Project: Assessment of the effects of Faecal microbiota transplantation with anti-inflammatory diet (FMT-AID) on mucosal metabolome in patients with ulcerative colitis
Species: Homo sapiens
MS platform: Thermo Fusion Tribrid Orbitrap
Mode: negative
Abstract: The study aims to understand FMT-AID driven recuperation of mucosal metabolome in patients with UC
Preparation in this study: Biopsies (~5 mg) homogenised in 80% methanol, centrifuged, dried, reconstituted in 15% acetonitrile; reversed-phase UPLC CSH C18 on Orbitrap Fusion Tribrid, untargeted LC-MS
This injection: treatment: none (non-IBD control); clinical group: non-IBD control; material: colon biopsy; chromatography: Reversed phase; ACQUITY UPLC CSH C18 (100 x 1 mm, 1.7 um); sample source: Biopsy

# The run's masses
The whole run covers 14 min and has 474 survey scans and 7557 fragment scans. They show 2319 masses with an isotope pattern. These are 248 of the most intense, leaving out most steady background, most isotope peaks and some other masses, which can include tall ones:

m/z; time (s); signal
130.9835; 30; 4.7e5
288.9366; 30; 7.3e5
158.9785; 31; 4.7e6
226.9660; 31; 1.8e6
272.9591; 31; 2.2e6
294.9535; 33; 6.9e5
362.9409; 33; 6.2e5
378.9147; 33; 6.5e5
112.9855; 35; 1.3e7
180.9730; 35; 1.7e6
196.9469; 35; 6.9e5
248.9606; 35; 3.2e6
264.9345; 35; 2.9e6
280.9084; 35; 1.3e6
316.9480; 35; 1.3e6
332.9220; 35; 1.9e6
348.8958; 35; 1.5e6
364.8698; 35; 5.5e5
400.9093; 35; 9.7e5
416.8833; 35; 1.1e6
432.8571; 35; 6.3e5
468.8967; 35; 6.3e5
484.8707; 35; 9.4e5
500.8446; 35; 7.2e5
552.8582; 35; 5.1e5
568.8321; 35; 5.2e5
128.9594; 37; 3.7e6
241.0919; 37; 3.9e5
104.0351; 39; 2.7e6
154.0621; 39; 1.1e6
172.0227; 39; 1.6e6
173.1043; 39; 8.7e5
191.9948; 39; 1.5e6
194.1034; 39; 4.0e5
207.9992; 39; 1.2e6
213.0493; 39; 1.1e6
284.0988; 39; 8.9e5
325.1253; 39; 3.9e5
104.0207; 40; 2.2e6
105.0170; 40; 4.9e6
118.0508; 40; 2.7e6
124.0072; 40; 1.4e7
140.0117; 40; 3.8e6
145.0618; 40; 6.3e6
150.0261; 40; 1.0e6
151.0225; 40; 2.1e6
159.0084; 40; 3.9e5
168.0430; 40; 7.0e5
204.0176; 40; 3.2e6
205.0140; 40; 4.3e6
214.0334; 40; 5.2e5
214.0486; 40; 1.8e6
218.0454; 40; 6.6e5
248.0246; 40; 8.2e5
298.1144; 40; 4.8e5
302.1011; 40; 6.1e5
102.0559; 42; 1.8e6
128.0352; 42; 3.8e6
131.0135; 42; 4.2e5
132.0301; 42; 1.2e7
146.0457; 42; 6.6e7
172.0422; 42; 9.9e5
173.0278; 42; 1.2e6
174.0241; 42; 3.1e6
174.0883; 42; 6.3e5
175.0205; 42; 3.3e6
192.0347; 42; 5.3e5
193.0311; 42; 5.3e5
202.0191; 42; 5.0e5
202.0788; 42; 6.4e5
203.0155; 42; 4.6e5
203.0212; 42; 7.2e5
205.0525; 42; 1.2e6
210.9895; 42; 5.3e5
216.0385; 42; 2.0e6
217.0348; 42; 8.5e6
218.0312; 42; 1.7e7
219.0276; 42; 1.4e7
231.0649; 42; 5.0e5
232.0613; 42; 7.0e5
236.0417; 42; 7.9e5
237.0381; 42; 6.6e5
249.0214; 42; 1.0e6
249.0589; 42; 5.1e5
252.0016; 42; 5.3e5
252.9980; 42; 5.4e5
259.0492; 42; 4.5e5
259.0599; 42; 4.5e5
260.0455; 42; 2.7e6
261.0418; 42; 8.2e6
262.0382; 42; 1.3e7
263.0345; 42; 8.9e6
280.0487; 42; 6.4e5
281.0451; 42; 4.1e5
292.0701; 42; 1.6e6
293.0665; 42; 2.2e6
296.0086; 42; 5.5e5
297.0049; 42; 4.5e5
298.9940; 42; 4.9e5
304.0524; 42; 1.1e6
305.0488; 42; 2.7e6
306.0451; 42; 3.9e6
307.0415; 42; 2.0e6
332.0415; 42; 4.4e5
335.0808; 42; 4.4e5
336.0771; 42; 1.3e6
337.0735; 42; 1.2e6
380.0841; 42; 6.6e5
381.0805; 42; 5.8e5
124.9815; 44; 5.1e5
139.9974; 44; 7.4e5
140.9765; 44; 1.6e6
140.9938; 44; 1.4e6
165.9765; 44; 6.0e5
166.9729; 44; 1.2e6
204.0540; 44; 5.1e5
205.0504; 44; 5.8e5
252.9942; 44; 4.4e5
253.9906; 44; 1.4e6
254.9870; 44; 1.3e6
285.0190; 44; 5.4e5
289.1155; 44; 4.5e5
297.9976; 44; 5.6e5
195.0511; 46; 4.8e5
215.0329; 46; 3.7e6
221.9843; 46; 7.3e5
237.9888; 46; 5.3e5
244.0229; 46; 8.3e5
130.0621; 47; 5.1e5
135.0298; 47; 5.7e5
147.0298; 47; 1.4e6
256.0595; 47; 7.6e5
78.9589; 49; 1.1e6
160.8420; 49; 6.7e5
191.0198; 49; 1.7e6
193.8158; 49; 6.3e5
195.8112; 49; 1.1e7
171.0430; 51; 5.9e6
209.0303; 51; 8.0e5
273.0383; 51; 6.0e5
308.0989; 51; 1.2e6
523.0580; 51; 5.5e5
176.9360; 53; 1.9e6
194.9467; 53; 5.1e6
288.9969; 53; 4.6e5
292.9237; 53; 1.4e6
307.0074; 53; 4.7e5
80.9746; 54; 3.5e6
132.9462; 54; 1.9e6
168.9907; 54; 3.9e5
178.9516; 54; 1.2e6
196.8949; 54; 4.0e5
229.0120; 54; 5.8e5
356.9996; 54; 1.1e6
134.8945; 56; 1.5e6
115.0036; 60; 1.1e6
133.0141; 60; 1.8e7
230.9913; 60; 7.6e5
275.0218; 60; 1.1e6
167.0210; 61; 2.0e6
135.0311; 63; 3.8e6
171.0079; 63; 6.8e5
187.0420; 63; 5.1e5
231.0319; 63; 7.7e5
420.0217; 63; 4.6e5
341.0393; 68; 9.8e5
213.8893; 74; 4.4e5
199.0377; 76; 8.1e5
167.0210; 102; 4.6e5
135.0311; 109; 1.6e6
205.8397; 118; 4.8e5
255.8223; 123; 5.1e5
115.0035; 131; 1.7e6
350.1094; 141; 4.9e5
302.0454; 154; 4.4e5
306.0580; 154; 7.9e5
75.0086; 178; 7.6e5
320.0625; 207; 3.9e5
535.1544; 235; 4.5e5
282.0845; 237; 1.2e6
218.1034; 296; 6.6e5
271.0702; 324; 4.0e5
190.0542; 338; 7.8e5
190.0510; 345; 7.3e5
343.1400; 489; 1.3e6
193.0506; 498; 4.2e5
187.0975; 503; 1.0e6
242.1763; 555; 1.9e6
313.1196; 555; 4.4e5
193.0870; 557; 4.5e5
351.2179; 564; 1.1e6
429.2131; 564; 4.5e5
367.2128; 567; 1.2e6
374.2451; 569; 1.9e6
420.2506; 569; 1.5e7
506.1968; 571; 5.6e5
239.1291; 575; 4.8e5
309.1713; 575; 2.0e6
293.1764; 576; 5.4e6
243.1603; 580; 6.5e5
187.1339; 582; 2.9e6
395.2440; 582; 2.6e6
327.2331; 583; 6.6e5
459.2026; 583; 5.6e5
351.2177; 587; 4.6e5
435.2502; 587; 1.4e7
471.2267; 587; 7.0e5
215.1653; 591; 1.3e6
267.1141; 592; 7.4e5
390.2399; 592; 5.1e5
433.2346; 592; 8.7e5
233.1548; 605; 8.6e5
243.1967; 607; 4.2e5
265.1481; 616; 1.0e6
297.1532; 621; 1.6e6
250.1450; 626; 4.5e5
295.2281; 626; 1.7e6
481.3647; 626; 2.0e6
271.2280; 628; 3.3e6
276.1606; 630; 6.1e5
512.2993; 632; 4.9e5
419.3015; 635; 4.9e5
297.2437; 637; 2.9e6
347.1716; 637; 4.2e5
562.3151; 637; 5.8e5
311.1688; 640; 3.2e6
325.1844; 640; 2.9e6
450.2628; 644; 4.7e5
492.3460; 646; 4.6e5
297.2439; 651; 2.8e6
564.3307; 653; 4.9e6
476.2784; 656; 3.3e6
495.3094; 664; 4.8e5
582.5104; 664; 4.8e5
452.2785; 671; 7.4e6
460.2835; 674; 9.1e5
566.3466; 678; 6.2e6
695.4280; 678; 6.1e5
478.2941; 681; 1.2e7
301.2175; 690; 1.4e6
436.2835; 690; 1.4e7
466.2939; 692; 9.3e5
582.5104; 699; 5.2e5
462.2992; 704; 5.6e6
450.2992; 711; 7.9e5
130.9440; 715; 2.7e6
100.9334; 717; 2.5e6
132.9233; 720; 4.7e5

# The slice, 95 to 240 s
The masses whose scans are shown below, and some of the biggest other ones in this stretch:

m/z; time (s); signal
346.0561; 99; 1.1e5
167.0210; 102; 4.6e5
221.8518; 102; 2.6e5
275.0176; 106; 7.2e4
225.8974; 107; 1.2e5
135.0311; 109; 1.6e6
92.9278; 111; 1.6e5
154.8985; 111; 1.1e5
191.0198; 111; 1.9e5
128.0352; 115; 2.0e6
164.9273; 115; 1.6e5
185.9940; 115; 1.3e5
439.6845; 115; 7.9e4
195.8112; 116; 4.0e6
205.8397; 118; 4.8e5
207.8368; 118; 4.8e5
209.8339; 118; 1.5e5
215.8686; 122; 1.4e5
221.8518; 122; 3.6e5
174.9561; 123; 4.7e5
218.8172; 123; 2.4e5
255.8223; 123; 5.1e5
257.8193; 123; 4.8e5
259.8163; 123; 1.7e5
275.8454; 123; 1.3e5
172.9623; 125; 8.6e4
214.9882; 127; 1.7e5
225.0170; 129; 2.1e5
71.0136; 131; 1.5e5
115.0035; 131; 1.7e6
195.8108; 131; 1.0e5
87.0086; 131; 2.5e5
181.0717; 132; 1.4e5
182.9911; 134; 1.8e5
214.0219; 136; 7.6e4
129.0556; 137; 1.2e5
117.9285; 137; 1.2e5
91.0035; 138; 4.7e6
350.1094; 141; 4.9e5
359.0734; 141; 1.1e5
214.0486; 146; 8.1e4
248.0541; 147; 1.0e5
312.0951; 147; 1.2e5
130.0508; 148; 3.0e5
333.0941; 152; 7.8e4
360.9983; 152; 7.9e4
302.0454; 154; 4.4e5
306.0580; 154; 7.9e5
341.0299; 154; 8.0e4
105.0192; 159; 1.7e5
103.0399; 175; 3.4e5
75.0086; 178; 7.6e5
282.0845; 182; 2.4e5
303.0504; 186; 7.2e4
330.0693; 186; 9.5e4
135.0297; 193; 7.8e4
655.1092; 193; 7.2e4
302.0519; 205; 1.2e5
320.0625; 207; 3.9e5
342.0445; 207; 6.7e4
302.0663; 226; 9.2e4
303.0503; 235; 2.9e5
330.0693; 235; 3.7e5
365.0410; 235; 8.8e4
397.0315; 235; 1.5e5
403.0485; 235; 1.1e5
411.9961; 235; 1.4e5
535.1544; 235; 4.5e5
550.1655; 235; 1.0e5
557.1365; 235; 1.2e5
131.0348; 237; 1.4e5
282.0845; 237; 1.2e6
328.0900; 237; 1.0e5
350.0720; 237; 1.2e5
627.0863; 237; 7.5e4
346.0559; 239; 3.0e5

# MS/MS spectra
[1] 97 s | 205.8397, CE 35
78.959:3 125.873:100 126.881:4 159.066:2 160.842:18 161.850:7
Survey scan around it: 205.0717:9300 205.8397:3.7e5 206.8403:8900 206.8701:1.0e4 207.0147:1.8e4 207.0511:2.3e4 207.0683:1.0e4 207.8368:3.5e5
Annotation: Reads as inorganic or metal-containing ion. Estimated probability 0.80.

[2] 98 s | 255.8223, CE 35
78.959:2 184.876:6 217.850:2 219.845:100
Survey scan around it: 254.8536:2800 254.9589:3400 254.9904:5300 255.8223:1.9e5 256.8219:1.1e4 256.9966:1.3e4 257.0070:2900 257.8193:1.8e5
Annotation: Reads as inorganic or metal-containing ion. Estimated probability 0.80.

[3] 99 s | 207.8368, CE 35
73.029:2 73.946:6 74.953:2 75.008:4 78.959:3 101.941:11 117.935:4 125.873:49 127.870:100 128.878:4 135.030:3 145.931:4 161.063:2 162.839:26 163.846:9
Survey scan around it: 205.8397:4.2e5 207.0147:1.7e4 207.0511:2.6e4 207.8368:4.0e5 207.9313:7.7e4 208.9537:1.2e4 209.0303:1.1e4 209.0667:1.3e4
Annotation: Reads as inorganic or metal-containing ion. Estimated probability 0.80.

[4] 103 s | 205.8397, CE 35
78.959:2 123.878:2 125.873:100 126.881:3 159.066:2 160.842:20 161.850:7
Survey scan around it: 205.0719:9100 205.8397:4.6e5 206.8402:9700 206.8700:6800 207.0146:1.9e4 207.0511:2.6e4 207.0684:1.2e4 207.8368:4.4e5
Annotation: Reads as inorganic or metal-containing ion. Estimated probability 0.80.

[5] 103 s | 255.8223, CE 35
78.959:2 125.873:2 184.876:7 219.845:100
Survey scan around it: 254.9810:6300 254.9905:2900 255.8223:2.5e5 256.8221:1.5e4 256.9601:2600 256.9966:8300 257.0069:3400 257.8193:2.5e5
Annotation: Reads as inorganic or metal-containing ion. This scan alone may not settle the call. Estimated probability 0.78.

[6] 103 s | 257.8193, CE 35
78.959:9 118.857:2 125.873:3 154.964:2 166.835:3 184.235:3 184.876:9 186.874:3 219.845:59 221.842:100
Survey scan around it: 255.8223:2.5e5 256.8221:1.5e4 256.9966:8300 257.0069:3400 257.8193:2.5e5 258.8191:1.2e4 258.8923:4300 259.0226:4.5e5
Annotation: Reads as inorganic or metal-containing ion. Estimated probability 0.80.

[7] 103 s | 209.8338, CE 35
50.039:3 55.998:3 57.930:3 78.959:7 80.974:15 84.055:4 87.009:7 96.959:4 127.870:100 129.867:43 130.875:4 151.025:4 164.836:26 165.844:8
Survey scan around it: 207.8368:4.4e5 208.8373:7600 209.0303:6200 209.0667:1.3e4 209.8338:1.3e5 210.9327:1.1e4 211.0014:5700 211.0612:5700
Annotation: Reads as inorganic or metal-containing ion. Estimated probability 0.80.

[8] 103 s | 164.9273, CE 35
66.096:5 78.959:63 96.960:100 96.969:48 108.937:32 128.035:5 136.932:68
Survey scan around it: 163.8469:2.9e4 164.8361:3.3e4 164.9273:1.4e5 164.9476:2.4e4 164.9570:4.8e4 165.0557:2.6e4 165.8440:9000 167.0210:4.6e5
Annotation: Reads as inorganic or metal-containing ion. Estimated probability 0.80. The spectrum may be mixed.

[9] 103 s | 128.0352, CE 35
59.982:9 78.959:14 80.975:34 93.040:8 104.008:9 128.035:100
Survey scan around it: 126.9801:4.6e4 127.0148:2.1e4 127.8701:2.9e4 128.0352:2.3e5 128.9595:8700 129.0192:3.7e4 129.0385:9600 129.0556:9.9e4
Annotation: The ion is C5H6NO3-. This scan alone may not settle the call.

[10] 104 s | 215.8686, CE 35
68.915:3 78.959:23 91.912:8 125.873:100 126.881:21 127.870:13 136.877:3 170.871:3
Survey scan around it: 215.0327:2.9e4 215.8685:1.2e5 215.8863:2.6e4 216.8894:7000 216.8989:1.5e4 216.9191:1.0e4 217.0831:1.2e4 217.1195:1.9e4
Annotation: Reads as inorganic or metal-containing ion. Estimated probability 0.80.

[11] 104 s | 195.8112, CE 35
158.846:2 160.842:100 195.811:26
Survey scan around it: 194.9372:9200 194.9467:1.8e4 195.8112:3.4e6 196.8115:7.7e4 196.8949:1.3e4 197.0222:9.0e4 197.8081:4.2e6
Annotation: Reads as inorganic or metal-containing ion. Estimated probability 0.80.

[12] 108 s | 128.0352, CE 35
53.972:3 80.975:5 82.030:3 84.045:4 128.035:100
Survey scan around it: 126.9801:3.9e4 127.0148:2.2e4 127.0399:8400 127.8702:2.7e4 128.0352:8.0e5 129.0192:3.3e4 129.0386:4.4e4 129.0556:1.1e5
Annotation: The ion is C5H6NO3-.

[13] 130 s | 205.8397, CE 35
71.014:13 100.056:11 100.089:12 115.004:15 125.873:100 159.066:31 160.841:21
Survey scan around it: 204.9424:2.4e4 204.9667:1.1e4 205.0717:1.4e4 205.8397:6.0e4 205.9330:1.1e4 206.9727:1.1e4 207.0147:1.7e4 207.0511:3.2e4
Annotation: Reads as inorganic or metal-containing ion. Estimated probability 0.80.

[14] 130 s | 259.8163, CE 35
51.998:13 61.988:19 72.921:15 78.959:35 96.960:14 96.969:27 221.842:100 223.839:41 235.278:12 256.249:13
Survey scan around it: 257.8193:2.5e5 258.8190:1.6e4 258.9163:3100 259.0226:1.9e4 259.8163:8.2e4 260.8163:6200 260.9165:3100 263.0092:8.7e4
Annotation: Reads as inorganic or metal-containing ion. Estimated probability 0.80.

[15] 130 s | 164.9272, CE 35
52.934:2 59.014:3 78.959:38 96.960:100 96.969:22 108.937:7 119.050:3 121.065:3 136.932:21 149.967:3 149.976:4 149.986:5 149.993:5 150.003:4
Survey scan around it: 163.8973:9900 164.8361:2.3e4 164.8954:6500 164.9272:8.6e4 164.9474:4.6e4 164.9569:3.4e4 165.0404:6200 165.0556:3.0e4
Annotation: Reads as inorganic or metal-containing ion. Estimated probability 0.80. The spectrum may be mixed.

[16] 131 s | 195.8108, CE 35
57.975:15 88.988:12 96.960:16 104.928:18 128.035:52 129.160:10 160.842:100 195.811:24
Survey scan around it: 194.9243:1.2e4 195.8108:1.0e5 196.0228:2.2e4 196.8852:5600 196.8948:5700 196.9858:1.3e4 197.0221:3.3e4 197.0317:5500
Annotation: Reads as inorganic or metal-containing ion. Estimated probability 0.80.

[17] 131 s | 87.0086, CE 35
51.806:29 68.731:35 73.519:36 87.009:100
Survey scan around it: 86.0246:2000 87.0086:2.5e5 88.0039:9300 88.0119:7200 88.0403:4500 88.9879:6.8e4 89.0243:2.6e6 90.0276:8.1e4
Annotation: Best ion formula, uncertain: C3H3O3-. This scan alone may not settle the call.

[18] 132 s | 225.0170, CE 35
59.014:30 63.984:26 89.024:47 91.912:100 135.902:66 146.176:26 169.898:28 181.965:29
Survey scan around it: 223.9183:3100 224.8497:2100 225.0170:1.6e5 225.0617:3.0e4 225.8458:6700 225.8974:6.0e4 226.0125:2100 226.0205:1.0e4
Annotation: Best ion formula, uncertain: C6H10O7P-. This scan alone may not settle the call. Some main peaks are unassigned, so the spectrum may be mixed.

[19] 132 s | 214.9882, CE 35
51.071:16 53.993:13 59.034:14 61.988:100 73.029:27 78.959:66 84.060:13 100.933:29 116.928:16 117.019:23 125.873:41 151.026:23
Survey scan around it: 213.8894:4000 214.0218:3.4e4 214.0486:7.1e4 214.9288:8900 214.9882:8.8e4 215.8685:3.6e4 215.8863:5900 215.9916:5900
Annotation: Reads as inorganic or metal-containing ion. This scan alone may not settle the call. Estimated probability 0.78.

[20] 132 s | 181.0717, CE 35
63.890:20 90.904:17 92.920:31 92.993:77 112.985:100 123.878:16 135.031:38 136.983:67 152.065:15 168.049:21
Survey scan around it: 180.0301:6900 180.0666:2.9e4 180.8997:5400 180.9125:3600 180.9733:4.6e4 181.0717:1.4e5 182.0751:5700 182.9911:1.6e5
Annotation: Best ion formula, uncertain: C6H13O6-. Some main peaks are unassigned, so the spectrum may be mixed.

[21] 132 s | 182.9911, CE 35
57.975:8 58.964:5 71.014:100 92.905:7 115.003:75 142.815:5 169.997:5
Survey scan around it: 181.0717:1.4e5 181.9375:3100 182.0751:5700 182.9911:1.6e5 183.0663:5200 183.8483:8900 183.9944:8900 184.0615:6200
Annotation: [M-H+HCOONa]- of C4H4O4; best candidate, uncertain: Fumaric acid, O=C(O)C=CC(=O)O. Another ion of the same compound would help confirm this. Estimated probability 0.60.
Peak formulas, by exact mass: 71.014: C3H3O2- (loss of C2HNaO4); 115.003: C4H3O4- (loss of CHNaO2)

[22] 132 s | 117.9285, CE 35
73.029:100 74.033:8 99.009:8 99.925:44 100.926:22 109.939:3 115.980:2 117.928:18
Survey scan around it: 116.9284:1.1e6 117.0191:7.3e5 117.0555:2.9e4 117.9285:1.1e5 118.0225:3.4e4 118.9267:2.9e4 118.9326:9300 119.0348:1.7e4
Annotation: Reads as inorganic or metal-containing ion. This scan alone may not settle the call. Estimated probability 0.78.

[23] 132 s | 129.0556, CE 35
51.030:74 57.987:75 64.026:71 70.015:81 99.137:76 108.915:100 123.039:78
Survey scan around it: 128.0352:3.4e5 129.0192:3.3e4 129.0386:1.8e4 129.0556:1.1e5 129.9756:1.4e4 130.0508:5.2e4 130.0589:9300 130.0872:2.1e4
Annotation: The ion is C6H9O3-. This scan alone may not settle the call. Some main peaks are unassigned, so the spectrum may be mixed.

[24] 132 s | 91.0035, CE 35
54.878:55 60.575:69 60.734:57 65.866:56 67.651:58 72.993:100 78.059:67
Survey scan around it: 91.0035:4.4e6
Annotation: Best ion formula, uncertain: C2H3O4-. This scan alone may not settle the call. Some main peaks are unassigned, so the spectrum may be mixed.

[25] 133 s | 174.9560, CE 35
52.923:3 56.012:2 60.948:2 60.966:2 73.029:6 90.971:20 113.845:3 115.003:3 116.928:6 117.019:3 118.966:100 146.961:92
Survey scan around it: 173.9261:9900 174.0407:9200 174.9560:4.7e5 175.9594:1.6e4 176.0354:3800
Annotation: Probably not a sample metabolite as such: calcium adduct ion, CaC3H3O6-. Estimated probability 0.89.

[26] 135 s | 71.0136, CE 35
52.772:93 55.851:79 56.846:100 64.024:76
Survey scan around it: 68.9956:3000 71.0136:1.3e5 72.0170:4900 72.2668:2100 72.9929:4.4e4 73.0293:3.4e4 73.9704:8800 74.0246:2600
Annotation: Appears at about the same time as scan 21, which has this ion among its fragments, so it may be a piece formed before the scan. Going by this scan only: Best ion formula, uncertain: C3H3O2-. Another ion of the same compound would help confirm this. Some main peaks are unassigned, so the spectrum may be mixed.

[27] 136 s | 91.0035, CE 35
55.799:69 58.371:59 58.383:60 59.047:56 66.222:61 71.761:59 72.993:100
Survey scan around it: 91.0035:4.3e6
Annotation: Best ion formula, uncertain: C2H3O4-. This scan alone may not settle the call. Some main peaks are unassigned, so the spectrum may be mixed.

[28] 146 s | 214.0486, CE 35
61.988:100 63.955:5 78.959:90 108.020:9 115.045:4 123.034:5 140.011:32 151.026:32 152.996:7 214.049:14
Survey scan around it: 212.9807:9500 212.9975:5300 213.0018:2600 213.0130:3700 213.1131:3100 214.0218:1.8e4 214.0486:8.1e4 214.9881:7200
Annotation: The ion is C5H13NO6P-. Estimated probability 0.98. Likely class: Glycerophospholipids.
Peak formulas, by exact mass: 78.959: O3P- (loss of C5H13NO3); 140.011: C2H7NO4P- (loss of C3H6O2); 152.996: C3H6O5P- (loss of C2H7NO); 214.049: C5H13NO6P- precursor

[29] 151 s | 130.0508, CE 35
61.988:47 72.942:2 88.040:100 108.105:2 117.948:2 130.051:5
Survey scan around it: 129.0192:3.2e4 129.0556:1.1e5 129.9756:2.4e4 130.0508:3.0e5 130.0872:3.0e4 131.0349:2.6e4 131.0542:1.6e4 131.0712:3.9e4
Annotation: The ion is C5H8NO3-. Estimated probability 0.92. Likely class: Carboxylic acids and derivatives.
Peak formulas, by exact mass: 88.040: C3H6NO2- (loss of C2H2O); 130.051: C5H8NO3- precursor

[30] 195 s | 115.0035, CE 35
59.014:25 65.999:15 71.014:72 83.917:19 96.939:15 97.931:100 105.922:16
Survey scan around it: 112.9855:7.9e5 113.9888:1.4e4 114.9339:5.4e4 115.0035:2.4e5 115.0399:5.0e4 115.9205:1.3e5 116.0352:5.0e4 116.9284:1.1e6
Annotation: This mass peaks at the same time as that of scan 21, and together they fit one molecule, C4H4O4, as [M-H+HCOONa]- there and [M-H]- here. [M-H]- of C4H4O4, probably Fumaric acid, O=C(O)C=CC(=O)O. Some main peaks are unassigned, so the spectrum may be mixed.

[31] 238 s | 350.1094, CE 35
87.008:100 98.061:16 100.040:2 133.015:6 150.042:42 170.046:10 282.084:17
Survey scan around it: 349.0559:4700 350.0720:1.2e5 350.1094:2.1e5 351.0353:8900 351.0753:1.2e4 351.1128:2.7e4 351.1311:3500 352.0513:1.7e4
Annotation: Ion C13H20NO10-, likely [M-H]- of C13H21NO10; structure open. Estimated probability 0.96. Likely class: Organooxygen compounds.
Peak formulas, by exact mass: 87.008: C3H3O3-; 98.061: C5H8NO-; 170.046: C7H8NO4- (loss of C6H12O6)
Structure candidates for C13H21NO10 [M-H]-, most likely first: N-Acetyl-9-O-acetylneuraminic acid, CC(=O)NC1C(O)CC(O)(C(=O)O)OC1C(O)C(O)COC(C)=O: 47%; 7-O-Acetyl-N-acetylneuraminic acid, CC(=O)NC1C(O)CC(O)(C(=O)O)OC1C(OC(C)=O)C(O)CO: 10%; CC(=O)NC(C(O)CC(=O)C(=O)O)C(O)C(O)C(O)COC(C)=O: 5%; CC(=O)NC1C(O)CC(O)(C(=O)O)OC1C(O)C(CO)OC(C)=O: 4%; CC(=O)NC1C(OC(C)=O)CC(O)(C(=O)O)OC1C(O)C(O)CO: 3%; other: 31%

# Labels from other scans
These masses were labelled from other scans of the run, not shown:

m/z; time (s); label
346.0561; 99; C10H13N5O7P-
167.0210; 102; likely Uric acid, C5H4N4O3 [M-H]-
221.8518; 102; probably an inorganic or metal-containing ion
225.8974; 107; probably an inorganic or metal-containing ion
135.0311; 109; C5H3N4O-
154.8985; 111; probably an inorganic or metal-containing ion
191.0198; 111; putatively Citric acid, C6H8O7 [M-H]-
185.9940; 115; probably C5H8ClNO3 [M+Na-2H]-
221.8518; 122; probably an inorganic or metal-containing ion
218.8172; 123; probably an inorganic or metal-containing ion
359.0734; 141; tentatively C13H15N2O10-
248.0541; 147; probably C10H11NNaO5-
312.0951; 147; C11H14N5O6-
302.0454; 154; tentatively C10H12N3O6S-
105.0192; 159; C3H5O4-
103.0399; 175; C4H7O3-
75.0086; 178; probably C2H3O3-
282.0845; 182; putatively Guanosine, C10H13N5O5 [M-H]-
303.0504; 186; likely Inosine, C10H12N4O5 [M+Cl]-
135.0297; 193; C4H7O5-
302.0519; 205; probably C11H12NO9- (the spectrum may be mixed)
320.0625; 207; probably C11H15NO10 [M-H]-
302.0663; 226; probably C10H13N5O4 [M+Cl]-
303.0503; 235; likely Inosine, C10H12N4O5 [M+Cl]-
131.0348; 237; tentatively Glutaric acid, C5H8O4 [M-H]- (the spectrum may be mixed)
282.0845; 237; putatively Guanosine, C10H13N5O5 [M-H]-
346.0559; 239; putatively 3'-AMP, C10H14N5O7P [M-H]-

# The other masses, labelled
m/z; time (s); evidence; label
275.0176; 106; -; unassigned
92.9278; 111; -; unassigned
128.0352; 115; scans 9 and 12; probably C5H6NO3-
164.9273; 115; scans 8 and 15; probably an inorganic or metal-containing ion
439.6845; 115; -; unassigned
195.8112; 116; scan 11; probably an inorganic or metal-containing ion
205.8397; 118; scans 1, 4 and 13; probably an inorganic or metal-containing ion
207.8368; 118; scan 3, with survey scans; probably an isotope peak of 205.8397
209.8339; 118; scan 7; probably an inorganic or metal-containing ion
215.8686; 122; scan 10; probably an inorganic or metal-containing ion
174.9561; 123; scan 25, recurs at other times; probably a calcium adduct ion (perhaps background, or a peak's tail)
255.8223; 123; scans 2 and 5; probably an inorganic or metal-containing ion
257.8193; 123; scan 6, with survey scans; probably an isotope peak of 255.8223
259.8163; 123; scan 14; probably an inorganic or metal-containing ion
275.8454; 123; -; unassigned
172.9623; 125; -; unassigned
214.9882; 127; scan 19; probably an inorganic or metal-containing ion
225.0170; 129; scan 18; tentatively C6H10O7P- (the spectrum may be mixed)
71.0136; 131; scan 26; tentatively C3H3O2- (the spectrum may be mixed)
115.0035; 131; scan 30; likely Fumaric acid, C4H4O4 [M-H]- (the spectrum may be mixed)
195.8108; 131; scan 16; probably an inorganic or metal-containing ion
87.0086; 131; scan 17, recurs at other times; tentatively C3H3O3- (perhaps background, or a peak's tail)
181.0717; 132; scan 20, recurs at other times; tentatively C6H13O6- (the spectrum may be mixed) (perhaps background, or a peak's tail)
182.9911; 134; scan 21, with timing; probably [M-H+HCOONa]- of the molecule that gives 115.0035 (likely Fumaric acid)
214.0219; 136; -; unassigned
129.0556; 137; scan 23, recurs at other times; probably C6H9O3- (the spectrum may be mixed) (perhaps background, or a peak's tail)
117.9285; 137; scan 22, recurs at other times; probably an inorganic or metal-containing ion (perhaps background, or a peak's tail)
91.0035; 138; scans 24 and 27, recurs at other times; tentatively C2H3O4- (the spectrum may be mixed) (perhaps background, or a peak's tail)
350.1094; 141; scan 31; probably C13H21NO10 [M-H]-
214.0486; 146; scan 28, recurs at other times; C5H13NO6P- (perhaps background, or a peak's tail)
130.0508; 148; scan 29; C5H8NO3-
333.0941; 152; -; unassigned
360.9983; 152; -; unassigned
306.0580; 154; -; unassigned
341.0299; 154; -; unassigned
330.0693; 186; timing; probably [M+NO3]- of the molecule that gives 303.0504 (likely Inosine)
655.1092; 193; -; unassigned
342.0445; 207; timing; probably [M+Na-2H]- of the molecule that gives 320.0625 (C11H15NO10)
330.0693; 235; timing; probably [M+NO3]- of the molecule that gives 303.0503 (likely Inosine)
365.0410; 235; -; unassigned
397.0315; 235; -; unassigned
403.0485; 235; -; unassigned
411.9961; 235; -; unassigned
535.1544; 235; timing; probably [2M-H]- of the molecule that gives 303.0503 (likely Inosine)
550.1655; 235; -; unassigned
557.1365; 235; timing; probably [2M+Na-2H]- of the molecule that gives 303.0503 (likely Inosine)
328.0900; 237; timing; probably [M+HCOO]- of the molecule that gives 282.0845 (putatively Guanosine)
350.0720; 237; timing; probably [M-H+HCOONa]- of the molecule that gives 282.0845 (putatively Guanosine)
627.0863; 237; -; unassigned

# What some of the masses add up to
- At 131 s, 2 masses probably come from one molecule, likely Fumaric acid (C4H4O4): 115.0035 [M-H]- and 182.9911 [M-H+HCOONa]-.
- At 186 s, 2 masses probably come from one molecule, likely Inosine (C10H12N4O5): 303.0504 [M+Cl]- and 330.0693 [M+NO3]-.
- At 207 s, 2 masses probably come from one molecule, C11H15NO10: 320.0625 [M-H]- and 342.0445 [M+Na-2H]-.
- At 235 s, 4 masses probably come from one molecule, likely Inosine (C10H12N4O5): 303.0503 [M+Cl]-, 330.0693 [M+NO3]-, 535.1544 [2M-H]- and 557.1365 [2M+Na-2H]-.
- At 237 s, 3 masses probably come from one molecule, putatively Guanosine (C10H13N5O5): 282.0845 [M-H]-, 328.0900 [M+HCOO]- and 350.0720 [M-H+HCOONa]-.